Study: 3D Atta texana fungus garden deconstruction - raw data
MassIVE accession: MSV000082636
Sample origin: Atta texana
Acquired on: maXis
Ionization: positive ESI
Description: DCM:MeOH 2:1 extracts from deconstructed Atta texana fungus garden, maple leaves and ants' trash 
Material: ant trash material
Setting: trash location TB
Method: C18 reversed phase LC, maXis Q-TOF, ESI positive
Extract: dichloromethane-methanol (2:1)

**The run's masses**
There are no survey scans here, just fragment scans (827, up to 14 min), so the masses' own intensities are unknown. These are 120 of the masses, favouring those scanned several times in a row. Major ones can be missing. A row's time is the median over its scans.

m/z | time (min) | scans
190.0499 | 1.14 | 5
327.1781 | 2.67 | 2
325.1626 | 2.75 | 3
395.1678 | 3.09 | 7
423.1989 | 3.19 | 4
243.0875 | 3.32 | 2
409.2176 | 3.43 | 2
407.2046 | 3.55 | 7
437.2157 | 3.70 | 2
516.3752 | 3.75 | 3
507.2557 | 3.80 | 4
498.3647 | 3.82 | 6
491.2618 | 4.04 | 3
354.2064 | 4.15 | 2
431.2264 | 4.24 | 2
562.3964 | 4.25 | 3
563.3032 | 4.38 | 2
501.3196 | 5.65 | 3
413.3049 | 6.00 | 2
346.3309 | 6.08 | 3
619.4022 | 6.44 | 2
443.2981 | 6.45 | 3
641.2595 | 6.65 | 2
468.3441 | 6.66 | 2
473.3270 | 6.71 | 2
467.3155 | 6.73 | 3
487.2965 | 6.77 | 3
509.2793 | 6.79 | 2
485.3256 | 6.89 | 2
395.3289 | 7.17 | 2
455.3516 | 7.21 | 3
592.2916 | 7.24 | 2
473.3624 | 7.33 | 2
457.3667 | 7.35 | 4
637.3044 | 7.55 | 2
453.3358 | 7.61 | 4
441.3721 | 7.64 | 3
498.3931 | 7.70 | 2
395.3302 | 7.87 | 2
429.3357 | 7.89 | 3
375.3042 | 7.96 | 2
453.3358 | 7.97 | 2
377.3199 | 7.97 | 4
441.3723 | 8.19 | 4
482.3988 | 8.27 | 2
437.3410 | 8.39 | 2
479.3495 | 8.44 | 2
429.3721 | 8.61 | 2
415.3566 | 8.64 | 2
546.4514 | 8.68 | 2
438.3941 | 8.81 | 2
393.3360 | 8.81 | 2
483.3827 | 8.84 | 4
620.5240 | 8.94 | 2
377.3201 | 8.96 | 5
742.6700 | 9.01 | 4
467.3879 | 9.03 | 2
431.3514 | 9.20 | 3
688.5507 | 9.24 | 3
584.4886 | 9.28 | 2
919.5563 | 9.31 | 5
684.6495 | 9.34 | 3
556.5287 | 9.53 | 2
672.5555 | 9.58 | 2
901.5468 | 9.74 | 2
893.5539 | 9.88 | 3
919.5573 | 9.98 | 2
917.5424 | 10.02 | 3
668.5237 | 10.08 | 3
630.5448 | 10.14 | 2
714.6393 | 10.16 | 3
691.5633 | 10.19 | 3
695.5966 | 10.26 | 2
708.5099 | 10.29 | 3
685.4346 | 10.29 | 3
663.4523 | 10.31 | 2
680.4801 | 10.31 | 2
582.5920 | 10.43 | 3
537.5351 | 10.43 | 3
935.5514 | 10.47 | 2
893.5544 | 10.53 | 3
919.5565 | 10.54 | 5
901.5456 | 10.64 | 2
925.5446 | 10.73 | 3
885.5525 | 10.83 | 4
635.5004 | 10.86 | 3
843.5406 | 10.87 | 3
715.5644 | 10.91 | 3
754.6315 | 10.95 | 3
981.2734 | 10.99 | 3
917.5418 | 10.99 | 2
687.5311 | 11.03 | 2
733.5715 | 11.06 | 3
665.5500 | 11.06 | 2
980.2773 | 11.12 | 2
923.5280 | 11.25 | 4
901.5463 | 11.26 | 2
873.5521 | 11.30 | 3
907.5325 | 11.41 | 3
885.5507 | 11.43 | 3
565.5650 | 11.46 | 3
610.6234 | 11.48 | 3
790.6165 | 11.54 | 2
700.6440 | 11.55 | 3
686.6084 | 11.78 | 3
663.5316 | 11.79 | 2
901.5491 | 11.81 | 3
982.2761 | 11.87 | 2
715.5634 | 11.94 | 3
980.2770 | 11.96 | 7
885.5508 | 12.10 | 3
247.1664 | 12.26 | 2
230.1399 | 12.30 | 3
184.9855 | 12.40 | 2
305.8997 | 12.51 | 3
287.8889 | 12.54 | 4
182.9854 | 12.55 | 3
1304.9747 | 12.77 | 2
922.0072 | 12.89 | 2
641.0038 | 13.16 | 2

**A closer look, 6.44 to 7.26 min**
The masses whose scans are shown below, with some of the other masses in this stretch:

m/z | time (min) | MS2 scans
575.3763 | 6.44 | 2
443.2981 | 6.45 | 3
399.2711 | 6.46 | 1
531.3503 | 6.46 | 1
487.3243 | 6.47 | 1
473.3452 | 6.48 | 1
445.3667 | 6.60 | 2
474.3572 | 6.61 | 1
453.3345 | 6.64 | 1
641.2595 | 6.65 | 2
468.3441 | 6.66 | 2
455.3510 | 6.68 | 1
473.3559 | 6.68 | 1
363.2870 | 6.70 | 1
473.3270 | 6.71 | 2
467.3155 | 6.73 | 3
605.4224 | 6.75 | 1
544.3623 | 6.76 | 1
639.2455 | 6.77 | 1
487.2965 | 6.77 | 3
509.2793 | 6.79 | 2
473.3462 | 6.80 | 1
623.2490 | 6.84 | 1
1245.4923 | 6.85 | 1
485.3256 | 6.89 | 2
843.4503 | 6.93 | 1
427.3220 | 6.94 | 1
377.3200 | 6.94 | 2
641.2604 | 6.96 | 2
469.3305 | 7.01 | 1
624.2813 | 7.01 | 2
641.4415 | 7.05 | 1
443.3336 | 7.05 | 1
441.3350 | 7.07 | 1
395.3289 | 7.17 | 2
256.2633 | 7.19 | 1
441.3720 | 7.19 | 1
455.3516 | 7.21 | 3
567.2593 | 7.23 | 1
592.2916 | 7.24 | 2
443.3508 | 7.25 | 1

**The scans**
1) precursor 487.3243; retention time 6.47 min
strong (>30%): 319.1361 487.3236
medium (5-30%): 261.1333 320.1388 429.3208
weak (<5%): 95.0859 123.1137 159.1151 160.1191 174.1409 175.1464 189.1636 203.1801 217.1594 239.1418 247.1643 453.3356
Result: C24H48NaO8+; most likely C24H48O8 as [M+Na]+. No structure assigned.
Peak assignments: 189.1636: C14H21+ | 261.1333: C12H21O6+ | 319.1361: C12H24NaO8+ | 429.3208: C24H45O6+ | 487.3236: precursor
Chance of each structure for C24H48O8 [M+Na]+: 3,6,9,12,15,18-Hexaoxatriacontanoic acid, CCCCCCCCCCCCOCCOCCOCCOCCOCCOCC(=O)O: 0.12 | CCCCCCCCCCCCOC(=O)COCCOCCOCCOCCOCCO (in silico): 0.05 | other: 0.83

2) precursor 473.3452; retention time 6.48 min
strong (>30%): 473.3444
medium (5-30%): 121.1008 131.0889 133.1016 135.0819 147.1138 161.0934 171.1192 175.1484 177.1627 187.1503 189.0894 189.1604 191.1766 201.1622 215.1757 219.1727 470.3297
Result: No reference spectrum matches. No confident formula. Low-mass fragments fit 133.1016 C10H13+, 121.1008 C9H13+.

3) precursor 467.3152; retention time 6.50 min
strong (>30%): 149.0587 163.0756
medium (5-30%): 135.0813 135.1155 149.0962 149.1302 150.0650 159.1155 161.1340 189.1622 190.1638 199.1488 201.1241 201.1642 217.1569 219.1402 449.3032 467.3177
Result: Ion formula probably C30H43O4+. A better scan would help confirm this.
Peak assignments: 135.0813: C9H11O+ | 149.0587: C9H9O2+ | 149.0962: C10H13O+ | 163.0756: C10H11O2+ | 199.1488: C15H19+ | 201.1642: C15H21+ | 449.3032: C30H41O3+

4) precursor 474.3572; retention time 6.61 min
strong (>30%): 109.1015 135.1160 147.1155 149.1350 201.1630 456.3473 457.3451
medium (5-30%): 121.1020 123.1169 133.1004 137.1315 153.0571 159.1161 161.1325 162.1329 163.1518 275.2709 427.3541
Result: Ion formula C29H48NO4+; adduct and structure open.

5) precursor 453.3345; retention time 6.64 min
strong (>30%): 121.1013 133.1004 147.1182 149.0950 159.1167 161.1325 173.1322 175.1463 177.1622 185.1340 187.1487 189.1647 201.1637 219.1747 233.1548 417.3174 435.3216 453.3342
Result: Ion formula C30H45O3+; adduct and structure open.
Peak assignments: 121.1013: C9H13+ | 133.1004: C10H13+ | 159.1167: C12H15+ | 161.1325: C12H17+ | 173.1322: C13H17+ | 187.1487: C14H19+ | 201.1637: C15H21+ | 219.1747: C15H23O+ | 453.3342: precursor

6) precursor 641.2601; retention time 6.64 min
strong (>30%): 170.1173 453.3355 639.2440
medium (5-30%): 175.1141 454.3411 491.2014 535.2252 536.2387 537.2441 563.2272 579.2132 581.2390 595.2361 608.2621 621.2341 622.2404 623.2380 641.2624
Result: Ion formula probably C35H37N4O8+.

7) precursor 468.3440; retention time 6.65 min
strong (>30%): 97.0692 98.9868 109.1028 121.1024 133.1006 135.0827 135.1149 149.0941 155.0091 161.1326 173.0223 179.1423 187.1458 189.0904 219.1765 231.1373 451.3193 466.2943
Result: Ion formula probably C23H51NO6P+. A better scan would help confirm this.

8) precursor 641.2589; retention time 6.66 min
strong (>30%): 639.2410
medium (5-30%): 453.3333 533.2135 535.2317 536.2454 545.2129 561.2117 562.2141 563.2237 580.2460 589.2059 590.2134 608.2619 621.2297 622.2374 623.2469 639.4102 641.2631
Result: Ion formula C35H37N4O8+; adduct and structure open. A better scan would help confirm this.

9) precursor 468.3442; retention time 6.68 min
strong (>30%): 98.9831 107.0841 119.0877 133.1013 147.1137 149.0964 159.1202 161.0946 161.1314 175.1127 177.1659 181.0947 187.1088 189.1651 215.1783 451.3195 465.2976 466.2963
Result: Ion formula probably C23H51NO6P+. A better scan would help confirm this.

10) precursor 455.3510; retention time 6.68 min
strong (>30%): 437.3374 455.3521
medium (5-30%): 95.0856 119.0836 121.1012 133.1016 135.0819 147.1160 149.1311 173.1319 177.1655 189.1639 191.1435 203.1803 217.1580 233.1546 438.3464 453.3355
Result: Ion formula C30H47O3+; adduct and structure open.

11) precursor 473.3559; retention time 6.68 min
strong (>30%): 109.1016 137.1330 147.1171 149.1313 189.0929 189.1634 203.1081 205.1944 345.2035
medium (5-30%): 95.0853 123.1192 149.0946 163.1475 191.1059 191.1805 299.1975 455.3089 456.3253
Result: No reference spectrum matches. No confident formula. Low-mass fragments fit 163.1475 C12H19+, 147.1171 C11H15+, 137.1330 C10H17+, 109.1016 C8H13+, 95.0853 C7H11+.

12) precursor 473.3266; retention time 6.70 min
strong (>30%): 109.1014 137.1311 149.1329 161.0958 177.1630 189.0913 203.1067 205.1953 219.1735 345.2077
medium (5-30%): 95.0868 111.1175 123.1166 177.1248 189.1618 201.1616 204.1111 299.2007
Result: Ion formula probably C29H45O5+. A better scan would help confirm this.
Peak assignments: 109.1014: C8H13+ | 111.1175: C8H15+ | 123.1166: C9H15+ | 149.1329: C11H17+ | 161.0958: C11H13O+ | 177.1630: C13H21+ | 189.0913: C12H13O2+ | 203.1067: C13H15O2+ | 205.1953: C15H25+ | 219.1735: C15H23O+ | 299.2007: C20H27O2+

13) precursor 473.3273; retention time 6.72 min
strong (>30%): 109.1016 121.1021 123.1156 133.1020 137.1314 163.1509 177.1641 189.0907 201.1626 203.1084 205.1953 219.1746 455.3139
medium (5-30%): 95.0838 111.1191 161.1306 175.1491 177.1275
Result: Ion formula probably C29H45O5+. A better scan would help confirm this.
Peak assignments: 109.1016: C8H13+ | 133.1020: C10H13+ | 137.1314: C10H17+ | 177.1275: C12H17O+ | 177.1641: C13H21+ | 189.0907: C12H13O2+ | 201.1626: C15H21+ | 205.1953: C15H25+ | 219.1746: C15H23O+ | 455.3139: C29H43O4+

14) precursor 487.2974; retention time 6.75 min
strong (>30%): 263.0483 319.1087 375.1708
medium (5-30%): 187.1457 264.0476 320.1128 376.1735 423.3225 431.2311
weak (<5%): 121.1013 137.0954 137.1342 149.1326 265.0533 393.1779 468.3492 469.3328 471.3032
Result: Tentatively CC(C)(C)c1cc2c(c(C(C)(C)C)c1)OP(=O)(O)Oc1c(cc(C(C)(C)C)cc1C(C)(C)C)C2 (C29H43O4P, [M+H]+).
Peak assignments: 319.1087: C17H20O4P+ | 375.1708: C21H28O4P+
Chance of each structure for C29H43O4P [M+H]+: CC(C)(C)c1cc2c(c(C(C)(C)C)c1)OP(=O)(O)Oc1c(cc(C(C)(C)C)cc1C(C)(C)C)C2: 0.55 | other: 0.45

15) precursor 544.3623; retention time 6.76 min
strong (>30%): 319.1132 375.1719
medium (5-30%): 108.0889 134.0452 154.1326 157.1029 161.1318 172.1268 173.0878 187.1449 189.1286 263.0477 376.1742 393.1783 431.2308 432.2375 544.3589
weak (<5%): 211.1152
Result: Ion formula probably C32H50NO6+. A better scan would help confirm this. Some main peaks are unassigned, so the spectrum may be mixed.

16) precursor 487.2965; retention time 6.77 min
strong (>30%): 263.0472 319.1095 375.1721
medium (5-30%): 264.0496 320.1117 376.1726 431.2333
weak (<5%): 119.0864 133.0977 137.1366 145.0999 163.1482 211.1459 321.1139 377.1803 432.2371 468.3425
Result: Tentatively CC(C)(C)c1cc2c(c(C(C)(C)C)c1)OP(=O)(O)Oc1c(cc(C(C)(C)C)cc1C(C)(C)C)C2 (C29H43O4P, [M+H]+). Likely class: Organic phosphoric acids and derivatives.
Peak assignments: 263.0472: C13H12O4P+ | 319.1095: C17H20O4P+ | 375.1721: C21H28O4P+ | 431.2333: C25H36O4P+
Chance of each structure for C29H43O4P [M+H]+: CC(C)(C)c1cc2c(c(C(C)(C)C)c1)OP(=O)(O)Oc1c(cc(C(C)(C)C)cc1C(C)(C)C)C2: 0.51 | CC(C)(C)c1ccc2c(C(C)(C)C)c1Cc1c(C(C)(C)C)ccc(c1C(C)(C)C)OP(=O)(O)O2: 0.04 | COP1(=O)Oc2c(cc(C(C)(C)C)cc2C(C)(C)C)-c2cc(C(C)(C)C)cc(C(C)(C)C)c2O1: 0.04 | CC(C)(C)c1cc2c(c(C(C)(C)C)c1)Cc1c(cc(C(C)(C)C)cc1C(C)(C)C)OP(=O)(O)O2: 0.04 | other: 0.37

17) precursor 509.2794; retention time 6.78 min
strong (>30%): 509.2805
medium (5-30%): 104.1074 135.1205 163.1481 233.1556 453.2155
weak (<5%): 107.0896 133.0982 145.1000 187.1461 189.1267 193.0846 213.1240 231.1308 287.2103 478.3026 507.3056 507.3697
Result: Comes out with scan 14, and together they fit one molecule, C29H43O4P, as [M+H]+ there and [M+Na]+ here. That would make the ion C29H43NaO4P+.

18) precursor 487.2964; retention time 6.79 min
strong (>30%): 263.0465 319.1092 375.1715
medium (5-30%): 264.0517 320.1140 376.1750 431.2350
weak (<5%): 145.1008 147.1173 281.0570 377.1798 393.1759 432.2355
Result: Tentatively CC(C)(C)c1cc2c(c(C(C)(C)C)c1)OP(=O)(O)Oc1c(cc(C(C)(C)C)cc1C(C)(C)C)C2 (C29H43O4P, [M+H]+). Likely class: Organic phosphoric acids and derivatives.
Peak assignments: 263.0465: C13H12O4P+ | 319.1092: C17H20O4P+ | 375.1715: C21H28O4P+ | 431.2350: C25H36O4P+
Chance of each structure for C29H43O4P [M+H]+: CC(C)(C)c1cc2c(c(C(C)(C)C)c1)OP(=O)(O)Oc1c(cc(C(C)(C)C)cc1C(C)(C)C)C2: 0.52 | CC(C)(C)c1ccc2c(C(C)(C)C)c1Cc1c(C(C)(C)C)ccc(c1C(C)(C)C)OP(=O)(O)O2: 0.04 | COP1(=O)Oc2c(cc(C(C)(C)C)cc2C(C)(C)C)-c2cc(C(C)(C)C)cc(C(C)(C)C)c2O1: 0.04 | CC(C)(C)c1cc2c(c(C(C)(C)C)c1)Cc1c(cc(C(C)(C)C)cc1C(C)(C)C)OP(=O)(O)O2: 0.04 | other: 0.36

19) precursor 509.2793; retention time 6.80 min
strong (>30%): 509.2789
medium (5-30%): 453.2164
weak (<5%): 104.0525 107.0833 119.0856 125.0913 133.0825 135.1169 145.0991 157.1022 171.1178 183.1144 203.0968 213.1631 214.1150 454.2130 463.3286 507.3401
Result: Comes out with scan 14, and together they fit one molecule, C29H43O4P, as [M+H]+ there and [M+Na]+ here. The ion is then C29H43NaO4P+.

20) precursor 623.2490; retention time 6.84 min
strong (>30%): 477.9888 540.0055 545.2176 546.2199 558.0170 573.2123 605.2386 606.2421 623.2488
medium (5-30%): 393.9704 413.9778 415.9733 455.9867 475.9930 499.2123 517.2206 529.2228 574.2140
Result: C35H35N4O7+; most likely C35H34N4O7 as [M+H]+. No structure assigned.

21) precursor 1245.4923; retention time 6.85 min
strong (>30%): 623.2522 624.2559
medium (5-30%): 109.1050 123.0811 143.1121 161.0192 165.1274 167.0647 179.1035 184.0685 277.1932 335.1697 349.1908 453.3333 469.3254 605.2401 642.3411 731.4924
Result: Comes out with scan 20, and the two masses fit one molecule, C35H34N4O7, as [M+H]+ there and [2M+H]+ here. Without that clue: The ion at 623.2522 would be the monomer if this is a proton-bound dimer. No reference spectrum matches. No confident formula. Low-mass fragments fit 165.1274 C11H17O+, 123.0811 C8H11O+.

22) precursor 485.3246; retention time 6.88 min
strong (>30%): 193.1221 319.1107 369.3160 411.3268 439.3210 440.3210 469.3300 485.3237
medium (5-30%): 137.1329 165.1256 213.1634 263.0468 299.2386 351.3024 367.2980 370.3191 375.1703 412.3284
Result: C30H45O5+; most likely C30H44O5 as [M+H]+. No structure assigned.
Peak assignments: 137.1329: C10H17+ | 193.1221: C12H17O2+ | 213.1634: C16H21+ | 367.2980: C26H39O+ | 369.3160: C26H41O+ | 411.3268: C28H43O2+ | 439.3210: C29H43O3+ | 485.3237: precursor
Chance of each structure for C30H44O5 [M+H]+: CC1(C(=O)O)CCC2(C)CCC3(C)C(=CC(=O)C4C5(C)CCCC(C)(C(=O)O)C5CCC43C)C2C1: 0.10 | C=C(C)C1CCC2(C(=O)O)CCC3(C)C(CCC4C5(C)CC(=O)OC(=O)C(C)(C)C5CCC43C)C12: 0.06 | other: 0.84

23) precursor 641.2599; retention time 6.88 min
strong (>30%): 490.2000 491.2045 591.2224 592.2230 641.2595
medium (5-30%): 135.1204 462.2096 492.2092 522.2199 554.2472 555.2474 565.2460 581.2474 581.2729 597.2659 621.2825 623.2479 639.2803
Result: C35H37N4O8+; most likely C35H36N4O8 as [M+H]+. No structure assigned.
Peak assignments: 490.2000: C32H28NO4+ | 555.2474: C33H35N2O6+ | 565.2460: C33H33N4O5+ | 591.2224: C34H31N4O6+ | 623.2479: C35H35N4O7+ | 641.2595: precursor
Chance of each structure for C35H36N4O8 [M+H]+: C=CC1=C(C)C(=CC2=NC(=C3c4[nH]c(Cc5[nH]c(C=O)c(C=O)c5CC)c(C)c4C(=O)C3C(=O)OC)C(CCC(=O)O)C2C)NC1=O: 0.08 | C=CC1=C(C)C(C=C2NC(=O)C(CCC(=O)OC)=C2C)=NC1=Cc1[nH]c(C=C2NC(=O)C(CCC(=O)OC)=C2C)c(C=C)c1C(=O)O (in silico): 0.03 | other: 0.89

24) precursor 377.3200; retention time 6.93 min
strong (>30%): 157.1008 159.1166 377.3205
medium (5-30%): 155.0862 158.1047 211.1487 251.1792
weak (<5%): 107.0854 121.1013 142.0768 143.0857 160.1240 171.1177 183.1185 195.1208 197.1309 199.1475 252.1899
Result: Ion formula probably C28H41+.
Peak assignments: 107.0854: C8H11+ | 155.0862: C12H11+ | 157.1008: C12H13+ | 159.1166: C12H15+ | 211.1487: C16H19+ | 251.1792: C19H23+ | 377.3205: precursor

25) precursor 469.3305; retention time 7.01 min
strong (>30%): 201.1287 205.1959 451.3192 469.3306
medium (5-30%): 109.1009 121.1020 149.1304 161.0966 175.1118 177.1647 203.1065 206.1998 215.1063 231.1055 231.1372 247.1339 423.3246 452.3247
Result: Ion formula C30H45O4+; adduct and structure open.
Peak assignments: 109.1009: C8H13+ | 121.1020: C9H13+ | 161.0966: C11H13O+ | 175.1118: C12H15O+ | 203.1065: C13H15O2+ | 205.1959: C15H25+ | 215.1063: C14H15O2+ | 231.1372: C15H19O2+ | 247.1339: C15H19O3+ | 423.3246: C29H43O2+ | 451.3192: C30H43O3+ | 469.3306: precursor

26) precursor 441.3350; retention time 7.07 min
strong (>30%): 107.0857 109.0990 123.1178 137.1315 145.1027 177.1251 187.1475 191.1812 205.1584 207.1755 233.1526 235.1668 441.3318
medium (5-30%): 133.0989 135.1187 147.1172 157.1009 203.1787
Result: Ion formula C29H45O3+; adduct and structure open.
Peak assignments: 107.0857: C8H11+ | 137.1315: C10H17+ | 147.1172: C11H15+ | 157.1009: C12H13+ | 187.1475: C14H19+ | 203.1787: C15H23+ | 205.1584: C14H21O+ | 233.1526: C15H21O2+ | 441.3318: precursor

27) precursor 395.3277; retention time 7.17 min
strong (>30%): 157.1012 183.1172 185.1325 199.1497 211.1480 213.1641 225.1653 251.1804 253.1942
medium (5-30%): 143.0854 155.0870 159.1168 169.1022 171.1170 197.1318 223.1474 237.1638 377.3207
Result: Ion formula C28H43O+; adduct and structure open. Likely class: Steroids and steroid derivatives.
Peak assignments: 143.0854: C11H11+ | 157.1012: C12H13+ | 159.1168: C12H15+ | 171.1170: C13H15+ | 183.1172: C14H15+ | 185.1325: C14H17+ | 197.1318: C15H17+ | 211.1480: C16H19+ | 213.1641: C16H21+ | 223.1474: C17H19+ | 237.1638: C18H21+ | 251.1804: C19H23+ | 253.1942: C19H25+ | 377.3207: C28H41+
Chance of each structure: Cerevisterol, CC(C)C(C)C=CC(C)C1CCC2C3=CC(O)C4(O)CC(O)CCC4(C)C3CCC21C as [M+H-2H2O]+: 0.16 | ergosta-5,7,22,24(28)-tetraen-3beta-ol, C=C(C=CC(C)C1CCC2C3=CC=C4CC(O)CCC4(C)C3CCC21C)C(C)C as [M+H]+: 0.14 | 2beta,3beta,12alpha-trihydroxyergosta-7,22-diene, CC(C)C(C)C=CC(C)C1CCC2C3=CCC4CC(O)C(O)CC4(C)C3CC(O)C21C as [M+H-2H2O]+: 0.06 | other: 0.64

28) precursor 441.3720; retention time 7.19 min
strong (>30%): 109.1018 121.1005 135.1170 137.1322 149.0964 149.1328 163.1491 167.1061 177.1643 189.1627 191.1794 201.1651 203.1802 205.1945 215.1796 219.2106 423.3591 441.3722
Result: Ion formula C30H49O2+; adduct and structure open. Likely class: Prenol lipids.
Peak assignments: 109.1018: C8H13+ | 121.1005: C9H13+ | 135.1170: C10H15+ | 137.1322: C10H17+ | 149.0964: C10H13O+ | 149.1328: C11H17+ | 167.1061: C10H15O2+ | 177.1643: C13H21+ | 189.1627: C14H21+ | 191.1794: C14H23+ | 203.1802: C15H23+ | 205.1945: C15H25+ | 215.1796: C16H23+ | 219.2106: C16H27+

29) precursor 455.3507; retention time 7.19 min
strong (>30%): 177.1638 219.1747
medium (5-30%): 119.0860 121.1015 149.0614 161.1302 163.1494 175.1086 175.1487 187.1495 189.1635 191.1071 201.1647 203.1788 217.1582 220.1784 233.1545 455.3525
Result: C30H47O3+; most likely C30H46O3 as [M+H]+. No structure assigned. Likely class: Prenol lipids.
Peak assignments: 119.0860: C9H11+ | 121.1015: C9H13+ | 175.1487: C13H19+ | 177.1638: C13H21+ | 189.1635: C14H21+ | 191.1071: C12H15O2+ | 203.1788: C15H23+ | 217.1582: C15H21O+ | 219.1747: C15H23O+ | 233.1545: C15H21O2+ | 455.3525: precursor

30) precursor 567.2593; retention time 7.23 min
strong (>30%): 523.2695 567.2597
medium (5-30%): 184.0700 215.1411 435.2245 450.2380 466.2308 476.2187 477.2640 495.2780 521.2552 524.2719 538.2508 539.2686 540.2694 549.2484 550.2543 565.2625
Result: Ion formula probably C33H35N4O5+. A better scan would help confirm this.

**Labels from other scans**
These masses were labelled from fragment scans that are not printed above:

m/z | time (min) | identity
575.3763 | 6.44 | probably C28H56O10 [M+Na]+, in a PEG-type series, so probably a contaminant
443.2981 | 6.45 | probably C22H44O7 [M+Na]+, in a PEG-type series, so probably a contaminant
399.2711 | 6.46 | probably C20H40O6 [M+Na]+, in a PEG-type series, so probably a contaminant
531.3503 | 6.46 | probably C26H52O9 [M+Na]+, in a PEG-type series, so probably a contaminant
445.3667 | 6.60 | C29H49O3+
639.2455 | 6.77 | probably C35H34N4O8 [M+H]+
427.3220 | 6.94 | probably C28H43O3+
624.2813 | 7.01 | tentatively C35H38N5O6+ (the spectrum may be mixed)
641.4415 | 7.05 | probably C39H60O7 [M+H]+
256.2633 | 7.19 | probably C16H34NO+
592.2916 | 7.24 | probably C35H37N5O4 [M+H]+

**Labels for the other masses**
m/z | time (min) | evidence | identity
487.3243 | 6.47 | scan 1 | probably C24H48O8 [M+Na]+, in a PEG-type series, so probably a contaminant
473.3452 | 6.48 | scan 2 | unknown
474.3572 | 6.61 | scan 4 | probably C29H48NO4+
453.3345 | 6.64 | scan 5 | C30H45O3+
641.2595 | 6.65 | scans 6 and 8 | tentatively C35H37N4O8+
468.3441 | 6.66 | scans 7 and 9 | tentatively C23H51NO6P+
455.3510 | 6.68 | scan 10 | probably C30H47O3+
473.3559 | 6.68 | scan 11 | unknown
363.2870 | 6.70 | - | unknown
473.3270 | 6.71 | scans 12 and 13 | tentatively C29H45O5+
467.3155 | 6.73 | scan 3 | tentatively C30H43O4+
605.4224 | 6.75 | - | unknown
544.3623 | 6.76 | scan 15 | tentatively C32H50NO6+ (the spectrum may be mixed)
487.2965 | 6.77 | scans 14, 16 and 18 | tentatively CC(C)(C)c1cc2c(c(C(C)(C)C)c1)OP(=O)(O)Oc1c(cc(C(C)(C)C)cc1C(C)(C)C)C2, C29H43O4P [M+H]+, usually a lab contaminant
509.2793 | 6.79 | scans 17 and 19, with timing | probably [M+Na]+ of the molecule that gives 487.2965 (C29H43O4P), usually a lab contaminant
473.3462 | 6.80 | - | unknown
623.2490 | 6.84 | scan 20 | probably C35H34N4O7 [M+H]+
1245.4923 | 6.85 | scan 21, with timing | probably [2M+H]+ of the molecule that gives 623.2490 (C35H34N4O7)
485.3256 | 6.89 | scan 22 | probably C30H44O5 [M+H]+
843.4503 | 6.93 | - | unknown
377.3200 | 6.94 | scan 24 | tentatively C28H41+
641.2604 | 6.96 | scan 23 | probably C35H36N4O8 [M+H]+
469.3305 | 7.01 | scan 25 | C30H45O4+
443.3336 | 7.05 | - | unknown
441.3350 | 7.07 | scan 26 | C29H45O3+
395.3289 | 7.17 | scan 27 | C28H43O+
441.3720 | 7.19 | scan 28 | C30H49O2+
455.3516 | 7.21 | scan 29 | probably C30H46O3 [M+H]+
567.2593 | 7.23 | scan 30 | tentatively C33H35N4O5+
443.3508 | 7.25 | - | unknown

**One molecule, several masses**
- At 6.77 min, 2 masses probably come from one molecule, tentatively CC(C)(C)c1cc2c(c(C(C)(C)C)c1)OP(=O)(O)Oc1c(cc(C(C)(C)C)cc1C(C)(C)C)C2 (C29H43O4P), usually a lab contaminant: 487.2965 [M+H]+ and 509.2793 [M+Na]+.
- At 6.84 min, 2 masses probably come from one molecule, C35H34N4O7: 623.2490 [M+H]+ and 1245.4923 [2M+H]+.